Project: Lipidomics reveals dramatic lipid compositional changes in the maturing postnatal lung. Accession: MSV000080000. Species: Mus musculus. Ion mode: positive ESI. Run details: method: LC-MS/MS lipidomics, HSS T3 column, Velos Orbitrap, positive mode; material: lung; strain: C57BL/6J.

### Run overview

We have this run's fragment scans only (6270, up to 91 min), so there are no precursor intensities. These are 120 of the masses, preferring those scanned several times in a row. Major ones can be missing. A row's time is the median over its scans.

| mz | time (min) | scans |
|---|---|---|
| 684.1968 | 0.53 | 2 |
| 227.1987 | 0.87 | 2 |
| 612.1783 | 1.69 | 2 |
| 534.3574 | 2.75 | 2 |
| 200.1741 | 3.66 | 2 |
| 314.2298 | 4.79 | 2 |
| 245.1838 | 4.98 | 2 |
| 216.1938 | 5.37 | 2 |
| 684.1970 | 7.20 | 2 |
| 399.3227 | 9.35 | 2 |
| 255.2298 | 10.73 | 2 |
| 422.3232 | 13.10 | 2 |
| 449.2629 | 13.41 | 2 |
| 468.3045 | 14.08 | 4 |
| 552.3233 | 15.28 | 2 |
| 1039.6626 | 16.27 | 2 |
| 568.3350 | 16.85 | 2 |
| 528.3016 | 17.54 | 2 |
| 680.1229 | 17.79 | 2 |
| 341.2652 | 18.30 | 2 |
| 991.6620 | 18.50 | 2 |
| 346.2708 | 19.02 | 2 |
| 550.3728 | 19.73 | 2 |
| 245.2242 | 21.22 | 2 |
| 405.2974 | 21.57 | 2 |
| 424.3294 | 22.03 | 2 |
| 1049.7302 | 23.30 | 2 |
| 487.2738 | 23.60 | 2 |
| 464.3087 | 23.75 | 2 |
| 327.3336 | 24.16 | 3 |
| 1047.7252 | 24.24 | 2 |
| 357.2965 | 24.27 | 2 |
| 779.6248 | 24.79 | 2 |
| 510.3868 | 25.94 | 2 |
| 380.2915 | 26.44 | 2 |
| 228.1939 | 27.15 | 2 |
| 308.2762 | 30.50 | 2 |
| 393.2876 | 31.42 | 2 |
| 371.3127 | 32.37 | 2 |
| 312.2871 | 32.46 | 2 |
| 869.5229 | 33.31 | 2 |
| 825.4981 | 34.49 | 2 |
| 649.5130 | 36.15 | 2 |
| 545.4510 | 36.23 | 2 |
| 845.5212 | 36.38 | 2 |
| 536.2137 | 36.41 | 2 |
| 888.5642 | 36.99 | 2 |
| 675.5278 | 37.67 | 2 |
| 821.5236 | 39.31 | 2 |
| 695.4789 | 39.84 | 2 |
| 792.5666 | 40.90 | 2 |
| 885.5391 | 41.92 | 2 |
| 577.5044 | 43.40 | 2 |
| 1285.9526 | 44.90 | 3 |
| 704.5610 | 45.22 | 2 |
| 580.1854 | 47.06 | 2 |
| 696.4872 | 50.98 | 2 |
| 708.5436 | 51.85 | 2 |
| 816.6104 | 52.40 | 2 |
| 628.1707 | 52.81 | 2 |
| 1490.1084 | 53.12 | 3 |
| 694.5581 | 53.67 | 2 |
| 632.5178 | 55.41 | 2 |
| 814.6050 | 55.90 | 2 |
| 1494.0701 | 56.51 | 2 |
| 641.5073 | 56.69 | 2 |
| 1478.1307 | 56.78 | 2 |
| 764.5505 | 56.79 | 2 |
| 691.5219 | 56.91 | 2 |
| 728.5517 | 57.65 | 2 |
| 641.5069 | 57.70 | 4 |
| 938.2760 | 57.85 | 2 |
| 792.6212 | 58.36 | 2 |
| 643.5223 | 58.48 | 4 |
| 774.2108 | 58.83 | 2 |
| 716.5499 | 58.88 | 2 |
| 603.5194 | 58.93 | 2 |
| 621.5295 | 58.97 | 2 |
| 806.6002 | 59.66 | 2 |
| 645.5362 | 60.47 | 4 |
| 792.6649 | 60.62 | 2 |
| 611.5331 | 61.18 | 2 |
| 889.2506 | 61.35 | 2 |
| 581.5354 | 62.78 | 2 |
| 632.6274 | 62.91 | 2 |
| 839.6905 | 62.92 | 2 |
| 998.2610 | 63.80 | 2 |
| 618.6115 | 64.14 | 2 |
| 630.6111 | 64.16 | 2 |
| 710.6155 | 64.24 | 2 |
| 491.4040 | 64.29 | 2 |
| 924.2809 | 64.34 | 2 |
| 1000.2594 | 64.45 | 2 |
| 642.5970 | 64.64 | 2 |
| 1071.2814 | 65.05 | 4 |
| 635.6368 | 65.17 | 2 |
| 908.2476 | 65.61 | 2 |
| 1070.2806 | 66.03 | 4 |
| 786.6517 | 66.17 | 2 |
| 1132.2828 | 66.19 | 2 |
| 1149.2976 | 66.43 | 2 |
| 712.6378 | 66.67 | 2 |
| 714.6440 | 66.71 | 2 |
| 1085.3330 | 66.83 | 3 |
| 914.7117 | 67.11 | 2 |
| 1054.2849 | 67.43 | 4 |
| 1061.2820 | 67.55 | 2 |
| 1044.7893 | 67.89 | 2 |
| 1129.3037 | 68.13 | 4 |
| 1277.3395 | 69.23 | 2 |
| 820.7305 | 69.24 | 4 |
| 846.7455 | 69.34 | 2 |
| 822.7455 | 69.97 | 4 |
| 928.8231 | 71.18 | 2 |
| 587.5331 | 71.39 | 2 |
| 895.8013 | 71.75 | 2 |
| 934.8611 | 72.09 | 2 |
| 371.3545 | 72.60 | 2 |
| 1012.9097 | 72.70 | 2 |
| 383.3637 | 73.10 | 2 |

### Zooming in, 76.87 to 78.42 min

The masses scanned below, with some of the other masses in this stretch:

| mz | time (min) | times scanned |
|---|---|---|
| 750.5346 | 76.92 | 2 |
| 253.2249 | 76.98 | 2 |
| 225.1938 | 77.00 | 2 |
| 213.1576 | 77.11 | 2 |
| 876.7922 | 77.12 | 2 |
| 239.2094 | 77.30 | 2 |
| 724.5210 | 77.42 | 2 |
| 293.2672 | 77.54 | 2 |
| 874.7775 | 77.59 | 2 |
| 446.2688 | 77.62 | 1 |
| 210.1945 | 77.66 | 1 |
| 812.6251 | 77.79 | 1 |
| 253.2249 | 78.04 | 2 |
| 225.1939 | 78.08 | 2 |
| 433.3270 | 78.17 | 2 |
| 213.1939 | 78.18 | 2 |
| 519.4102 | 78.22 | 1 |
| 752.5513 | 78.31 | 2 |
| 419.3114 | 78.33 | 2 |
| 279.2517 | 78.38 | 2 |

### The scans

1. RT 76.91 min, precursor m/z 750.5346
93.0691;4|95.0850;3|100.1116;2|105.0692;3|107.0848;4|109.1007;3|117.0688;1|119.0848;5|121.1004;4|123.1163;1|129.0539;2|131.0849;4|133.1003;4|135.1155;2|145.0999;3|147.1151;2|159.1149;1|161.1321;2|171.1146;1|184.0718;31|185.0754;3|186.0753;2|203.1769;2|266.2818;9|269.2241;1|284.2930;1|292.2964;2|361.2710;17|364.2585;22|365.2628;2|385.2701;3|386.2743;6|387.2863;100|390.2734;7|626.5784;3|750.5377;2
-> Ion formula C43H77NO7P+; adduct and structure open. Likely class: Glycerophospholipids.
Fragment ions: 750.5377: C43H77NO7P+ precursor | 390.2734: C20H41NO4P+ | 387.2863: C25H39O3+ | 364.2585: C18H39NO4P+ | 361.2710: C23H37O3+ | 266.2818: C18H36N+ | 184.0718: C5H15NO4P+ | 119.0848: C9H11+

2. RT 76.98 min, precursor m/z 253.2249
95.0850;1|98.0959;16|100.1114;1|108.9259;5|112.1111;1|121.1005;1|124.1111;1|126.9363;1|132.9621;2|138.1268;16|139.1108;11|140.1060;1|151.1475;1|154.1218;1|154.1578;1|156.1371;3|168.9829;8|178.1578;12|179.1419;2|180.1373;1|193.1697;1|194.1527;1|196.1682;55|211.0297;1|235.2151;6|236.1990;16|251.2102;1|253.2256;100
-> Ion formula C15H29N2O+; adduct and structure open.
Fragment ions: 253.2256: C15H29N2O+ precursor | 236.1990: C15H26NO+ | 235.2151: C15H27N2+ | 196.1682: C12H22NO+ | 178.1578: C12H20N+ | 156.1371: C9H18NO+ | 139.1108: C9H15O+ | 138.1268: C9H16N+ | 98.0959: C6H12N+

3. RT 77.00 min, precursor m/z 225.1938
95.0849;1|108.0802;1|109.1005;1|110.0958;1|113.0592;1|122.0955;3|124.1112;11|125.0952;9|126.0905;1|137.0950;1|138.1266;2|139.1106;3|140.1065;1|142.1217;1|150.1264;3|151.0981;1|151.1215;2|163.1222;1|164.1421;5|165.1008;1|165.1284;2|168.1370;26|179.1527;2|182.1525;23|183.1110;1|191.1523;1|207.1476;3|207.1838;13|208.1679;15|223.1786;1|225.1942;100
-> Likely formula C13H24N2O ([M+H]+, ion C13H25N2O+).
Fragment ions: 225.1942: C13H25N2O+ precursor | 208.1679: C13H22NO+ | 207.1838: C13H23N2+ | 182.1525: C11H20NO+ | 179.1527: C11H19N2+ | 168.1370: C10H18NO+ | 164.1421: C11H18N+ | 163.1222: C10H15N2+ | 151.1215: C9H15N2+ | 150.1264: C10H16N+ | 139.1106: C9H15O+ | 138.1266: C9H16N+ | 125.0952: C8H13O+ | 124.1112: C8H14N+ | 122.0955: C8H12N+ | 110.0958: C7H12N+

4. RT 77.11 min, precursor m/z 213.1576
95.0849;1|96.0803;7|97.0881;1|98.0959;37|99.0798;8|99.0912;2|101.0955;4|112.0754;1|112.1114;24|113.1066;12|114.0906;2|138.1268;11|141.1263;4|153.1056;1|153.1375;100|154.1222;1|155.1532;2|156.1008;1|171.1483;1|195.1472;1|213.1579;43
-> Ion formula C11H21N2O2+; adduct and structure open.
Fragment ions: 213.1579: C11H21N2O2+ precursor | 153.1375: C9H17N2+ | 141.1263: C9H17O+ | 138.1268: C9H16N+ | 113.1066: C6H13N2+ | 112.1114: C7H14N+ | 99.0798: C6H11O+ | 98.0959: C6H12N+ | 96.0803: C6H10N+

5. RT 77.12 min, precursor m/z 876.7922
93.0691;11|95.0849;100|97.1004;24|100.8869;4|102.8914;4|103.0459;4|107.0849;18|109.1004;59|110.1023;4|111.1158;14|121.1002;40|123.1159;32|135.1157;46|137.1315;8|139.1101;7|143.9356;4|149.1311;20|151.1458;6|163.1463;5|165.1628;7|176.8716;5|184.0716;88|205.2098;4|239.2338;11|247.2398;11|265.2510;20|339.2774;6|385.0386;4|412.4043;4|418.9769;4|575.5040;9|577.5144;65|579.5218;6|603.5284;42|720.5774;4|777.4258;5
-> [M+NH4]+ of TG 52:2, C55H102O6 (rule-based lipid annotation).
Fragment ions: 603.5284: C39H71O4+ | 577.5144: C37H69O4+ | 265.2510: C18H33O+ | 247.2398: C18H31+ | 165.1628: C12H21+ | 163.1463: C12H19+ | 149.1311: C11H17+ | 139.1101: C9H15O+ | 137.1315: C10H17+ | 135.1157: C10H15+ | 123.1159: C9H15+ | 121.1002: C9H13+ | 111.1158: C8H15+ | 109.1004: C8H13+ | 107.0849: C8H11+ | 97.1004: C7H13+ | 95.0849: C7H11+ | 93.0691: C7H9+

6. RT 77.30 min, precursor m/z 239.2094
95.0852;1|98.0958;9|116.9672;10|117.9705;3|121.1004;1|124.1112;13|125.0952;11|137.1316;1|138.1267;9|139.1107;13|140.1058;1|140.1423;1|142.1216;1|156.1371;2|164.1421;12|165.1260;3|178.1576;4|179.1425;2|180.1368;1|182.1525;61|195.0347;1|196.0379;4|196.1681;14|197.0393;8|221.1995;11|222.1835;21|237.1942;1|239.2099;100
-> Likely formula C14H26N2O ([M+H]+, ion C14H27N2O+).
Fragment ions: 239.2099: C14H27N2O+ precursor | 222.1835: C14H24NO+ | 221.1995: C14H25N2+ | 196.1681: C12H22NO+ | 182.1525: C11H20NO+ | 178.1576: C12H20N+ | 165.1260: C11H17O+ | 164.1421: C11H18N+ | 139.1107: C9H15O+ | 138.1267: C9H16N+ | 125.0952: C8H13O+ | 124.1112: C8H14N+ | 98.0958: C6H12N+

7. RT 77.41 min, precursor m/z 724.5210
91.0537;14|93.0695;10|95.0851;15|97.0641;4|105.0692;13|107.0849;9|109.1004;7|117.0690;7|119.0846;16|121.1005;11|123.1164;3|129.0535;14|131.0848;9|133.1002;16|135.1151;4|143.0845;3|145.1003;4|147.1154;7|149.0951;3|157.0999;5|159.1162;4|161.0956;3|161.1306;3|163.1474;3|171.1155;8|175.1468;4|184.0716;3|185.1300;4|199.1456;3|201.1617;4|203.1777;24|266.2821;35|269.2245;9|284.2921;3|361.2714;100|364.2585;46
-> Ion formula C41H75NO7P+; adduct and structure open. Likely class: Glycerophospholipids.
Fragment ions: 364.2585: C18H39NO4P+ | 361.2714: C23H37O3+ | 269.2245: C20H29+ | 266.2821: C18H36N+ | 203.1777: C15H23+ | 175.1468: C13H19+ | 171.1155: C13H15+ | 159.1162: C12H15+ | 157.0999: C12H13+ | 147.1154: C11H15+ | 135.1151: C10H15+ | 133.1002: C10H13+ | 131.0848: C10H11+ | 129.0535: C6H9O3+ | 121.1005: C9H13+ | 119.0846: C9H11+ | 117.0690: C9H9+ | 109.1004: C8H13+ | 107.0849: C8H11+ | 105.0692: C8H9+ | 95.0851: C7H11+ | 93.0695: C7H9+ | 91.0537: C7H7+

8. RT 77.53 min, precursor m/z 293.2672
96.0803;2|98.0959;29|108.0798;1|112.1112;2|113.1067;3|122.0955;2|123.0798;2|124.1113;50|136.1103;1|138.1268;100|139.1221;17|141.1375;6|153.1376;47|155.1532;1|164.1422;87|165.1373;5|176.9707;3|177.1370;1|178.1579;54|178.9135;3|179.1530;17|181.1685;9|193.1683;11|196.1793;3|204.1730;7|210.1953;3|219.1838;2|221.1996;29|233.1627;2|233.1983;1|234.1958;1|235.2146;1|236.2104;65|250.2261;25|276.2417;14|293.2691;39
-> Likely formula C17H32N4 ([M+H]+, ion C17H33N4+).
Fragment ions: 293.2691: C17H33N4+ precursor | 276.2417: C17H30N3+ | 250.2261: C15H28N3+ | 236.2104: C14H26N3+ | 221.1996: C14H25N2+ | 204.1730: C14H22N+ | 193.1683: C12H21N2+ | 181.1685: C11H21N2+ | 179.1530: C11H19N2+ | 178.1579: C12H20N+ | 165.1373: C10H17N2+ | 164.1422: C11H18N+ | 153.1376: C9H17N2+ | 141.1375: C8H17N2+ | 139.1221: C8H15N2+ | 138.1268: C9H16N+ | 124.1113: C8H14N+ | 98.0959: C6H12N+

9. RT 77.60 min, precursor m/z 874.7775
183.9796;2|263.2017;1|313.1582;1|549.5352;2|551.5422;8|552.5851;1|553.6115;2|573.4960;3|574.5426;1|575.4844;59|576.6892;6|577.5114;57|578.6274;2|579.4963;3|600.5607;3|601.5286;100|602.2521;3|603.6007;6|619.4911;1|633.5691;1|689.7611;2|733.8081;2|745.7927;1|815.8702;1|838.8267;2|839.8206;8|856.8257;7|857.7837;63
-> Best ion formula, uncertain: C55H104NO6+.

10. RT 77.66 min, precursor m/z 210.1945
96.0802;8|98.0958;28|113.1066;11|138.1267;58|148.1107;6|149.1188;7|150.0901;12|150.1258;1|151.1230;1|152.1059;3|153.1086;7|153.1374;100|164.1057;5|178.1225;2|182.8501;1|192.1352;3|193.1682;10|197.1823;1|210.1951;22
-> Likely formula C12H23N3 ([M+H]+, ion C12H24N3+).
Fragment ions: 210.1951: C12H24N3+ precursor | 193.1682: C12H21N2+ | 153.1374: C9H17N2+ | 138.1267: C9H16N+ | 113.1066: C6H13N2+ | 98.0958: C6H12N+ | 96.0802: C6H10N+

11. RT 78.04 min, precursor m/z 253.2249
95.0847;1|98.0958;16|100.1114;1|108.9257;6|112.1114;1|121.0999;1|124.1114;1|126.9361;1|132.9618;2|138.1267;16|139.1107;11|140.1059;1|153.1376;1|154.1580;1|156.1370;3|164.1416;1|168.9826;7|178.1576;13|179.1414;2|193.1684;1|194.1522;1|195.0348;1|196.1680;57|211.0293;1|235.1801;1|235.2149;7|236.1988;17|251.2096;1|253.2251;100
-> Ion formula C15H29N2O+; adduct and structure open.
Fragment ions: 253.2251: C15H29N2O+ precursor | 236.1988: C15H26NO+ | 235.2149: C15H27N2+ | 196.1680: C12H22NO+ | 178.1576: C12H20N+ | 156.1370: C9H18NO+ | 139.1107: C9H15O+ | 138.1267: C9H16N+ | 98.0958: C6H12N+

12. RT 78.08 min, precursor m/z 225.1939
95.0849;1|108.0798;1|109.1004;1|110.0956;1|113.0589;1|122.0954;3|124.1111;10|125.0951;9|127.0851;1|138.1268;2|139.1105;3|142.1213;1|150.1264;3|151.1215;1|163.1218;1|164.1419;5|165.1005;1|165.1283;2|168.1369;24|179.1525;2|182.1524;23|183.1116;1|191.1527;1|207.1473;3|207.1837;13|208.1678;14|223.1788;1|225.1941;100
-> Likely formula C13H24N2O ([M+H]+, ion C13H25N2O+).
Fragment ions: 225.1941: C13H25N2O+ precursor | 208.1678: C13H22NO+ | 207.1837: C13H23N2+ | 182.1524: C11H20NO+ | 179.1525: C11H19N2+ | 168.1369: C10H18NO+ | 164.1419: C11H18N+ | 151.1215: C9H15N2+ | 150.1264: C10H16N+ | 142.1213: C8H16NO+ | 139.1105: C9H15O+ | 138.1268: C9H16N+ | 125.0951: C8H13O+ | 124.1111: C8H14N+ | 122.0954: C8H12N+ | 110.0956: C7H12N+

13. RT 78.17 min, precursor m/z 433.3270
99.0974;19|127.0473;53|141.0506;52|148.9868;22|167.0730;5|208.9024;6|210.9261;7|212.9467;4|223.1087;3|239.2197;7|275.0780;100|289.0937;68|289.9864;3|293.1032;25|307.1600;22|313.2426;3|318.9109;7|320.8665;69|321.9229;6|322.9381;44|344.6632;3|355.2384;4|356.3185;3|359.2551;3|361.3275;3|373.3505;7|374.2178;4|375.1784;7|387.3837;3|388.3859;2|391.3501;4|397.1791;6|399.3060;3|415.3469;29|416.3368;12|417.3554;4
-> Best ion formula, uncertain: C27H45O4+. Some main peaks are unassigned, so the spectrum may be mixed.

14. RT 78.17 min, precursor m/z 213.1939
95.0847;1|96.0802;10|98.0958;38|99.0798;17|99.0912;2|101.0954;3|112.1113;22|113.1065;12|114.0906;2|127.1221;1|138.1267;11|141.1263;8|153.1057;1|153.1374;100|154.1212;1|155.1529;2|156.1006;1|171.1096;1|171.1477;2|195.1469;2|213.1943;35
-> Likely formula C12H24N2O ([M+H]+, ion C12H25N2O+).
Fragment ions: 213.1943: C12H25N2O+ precursor | 153.1374: C9H17N2+ | 141.1263: C9H17O+ | 138.1267: C9H16N+ | 113.1065: C6H13N2+ | 112.1113: C7H14N+ | 99.0798: C6H11O+ | 98.0958: C6H12N+ | 96.0802: C6H10N+

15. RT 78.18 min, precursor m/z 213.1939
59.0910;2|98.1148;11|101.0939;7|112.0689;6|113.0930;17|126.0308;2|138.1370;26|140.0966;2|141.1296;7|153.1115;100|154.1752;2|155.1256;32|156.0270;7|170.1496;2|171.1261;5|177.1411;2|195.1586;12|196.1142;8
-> Best ion formula, uncertain: C12H25N2O+. This scan alone may not settle the call. Some main peaks are unassigned, so the spectrum may be mixed.

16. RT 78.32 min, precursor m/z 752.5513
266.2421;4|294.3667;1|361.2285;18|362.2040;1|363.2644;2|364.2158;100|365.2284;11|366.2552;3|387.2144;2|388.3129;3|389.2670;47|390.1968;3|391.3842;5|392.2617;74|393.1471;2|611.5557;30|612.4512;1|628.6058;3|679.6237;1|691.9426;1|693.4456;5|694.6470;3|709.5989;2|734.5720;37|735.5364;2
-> Best ion formula, uncertain: C43H79NO7P+.

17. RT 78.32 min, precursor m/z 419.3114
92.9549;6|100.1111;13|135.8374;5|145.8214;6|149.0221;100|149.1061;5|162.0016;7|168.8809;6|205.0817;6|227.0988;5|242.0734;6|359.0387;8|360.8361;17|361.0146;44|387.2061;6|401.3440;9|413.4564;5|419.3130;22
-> Fragments with one fitting formula: 149.1061 C9H13N2+, 100.1111 C6H14N+. No confident formula. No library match.

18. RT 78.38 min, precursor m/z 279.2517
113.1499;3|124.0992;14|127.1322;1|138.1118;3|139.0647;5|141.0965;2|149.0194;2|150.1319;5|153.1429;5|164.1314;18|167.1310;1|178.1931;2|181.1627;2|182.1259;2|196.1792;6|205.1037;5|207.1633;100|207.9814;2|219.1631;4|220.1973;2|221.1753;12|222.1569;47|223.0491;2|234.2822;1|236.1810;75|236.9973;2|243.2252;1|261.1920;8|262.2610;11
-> Best ion formula, uncertain: C16H31N4+. This scan alone may not settle the call. Some main peaks are unassigned, so the spectrum may be mixed.

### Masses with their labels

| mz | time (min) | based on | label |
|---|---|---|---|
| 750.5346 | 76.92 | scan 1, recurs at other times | C43H77NO7P+ (perhaps background, or a peak's tail) |
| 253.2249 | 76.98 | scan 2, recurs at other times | C15H29N2O+ (perhaps background, or a peak's tail) |
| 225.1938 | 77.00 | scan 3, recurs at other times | probably C13H24N2O [M+H]+ (perhaps background, or a peak's tail) |
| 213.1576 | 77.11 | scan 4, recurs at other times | C11H21N2O2+ (perhaps background, or a peak's tail) |
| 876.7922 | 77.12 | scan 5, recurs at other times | TG 52:2, C55H102O6 [M+NH4]+ (perhaps background, or a peak's tail) |
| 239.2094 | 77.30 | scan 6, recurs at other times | probably C14H26N2O [M+H]+ (perhaps background, or a peak's tail) |
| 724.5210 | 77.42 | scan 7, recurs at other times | C41H75NO7P+ (perhaps background, or a peak's tail) |
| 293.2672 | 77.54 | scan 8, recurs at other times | probably C17H32N4 [M+H]+ (perhaps background, or a peak's tail) |
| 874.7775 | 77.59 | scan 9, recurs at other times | tentatively C55H104NO6+ (perhaps background, or a peak's tail) |
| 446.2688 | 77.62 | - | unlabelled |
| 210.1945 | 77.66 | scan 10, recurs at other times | probably C12H23N3 [M+H]+ (perhaps background, or a peak's tail) |
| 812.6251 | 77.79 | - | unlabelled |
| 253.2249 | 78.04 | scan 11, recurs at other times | C15H29N2O+ (perhaps background, or a peak's tail) |
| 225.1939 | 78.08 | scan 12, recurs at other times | probably C13H24N2O [M+H]+ (perhaps background, or a peak's tail) |
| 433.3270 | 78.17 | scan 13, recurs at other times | tentatively C27H45O4+ (the spectrum may be mixed) (perhaps background, or a peak's tail) |
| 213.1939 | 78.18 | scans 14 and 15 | probably C12H24N2O [M+H]+ |
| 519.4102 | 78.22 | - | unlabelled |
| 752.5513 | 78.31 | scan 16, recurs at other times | tentatively C43H79NO7P+ (perhaps background, or a peak's tail) |
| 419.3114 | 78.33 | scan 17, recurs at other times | unlabelled (perhaps background, or a peak's tail) |
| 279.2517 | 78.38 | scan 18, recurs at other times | tentatively C16H31N4+ (the spectrum may be mixed) (perhaps background, or a peak's tail) |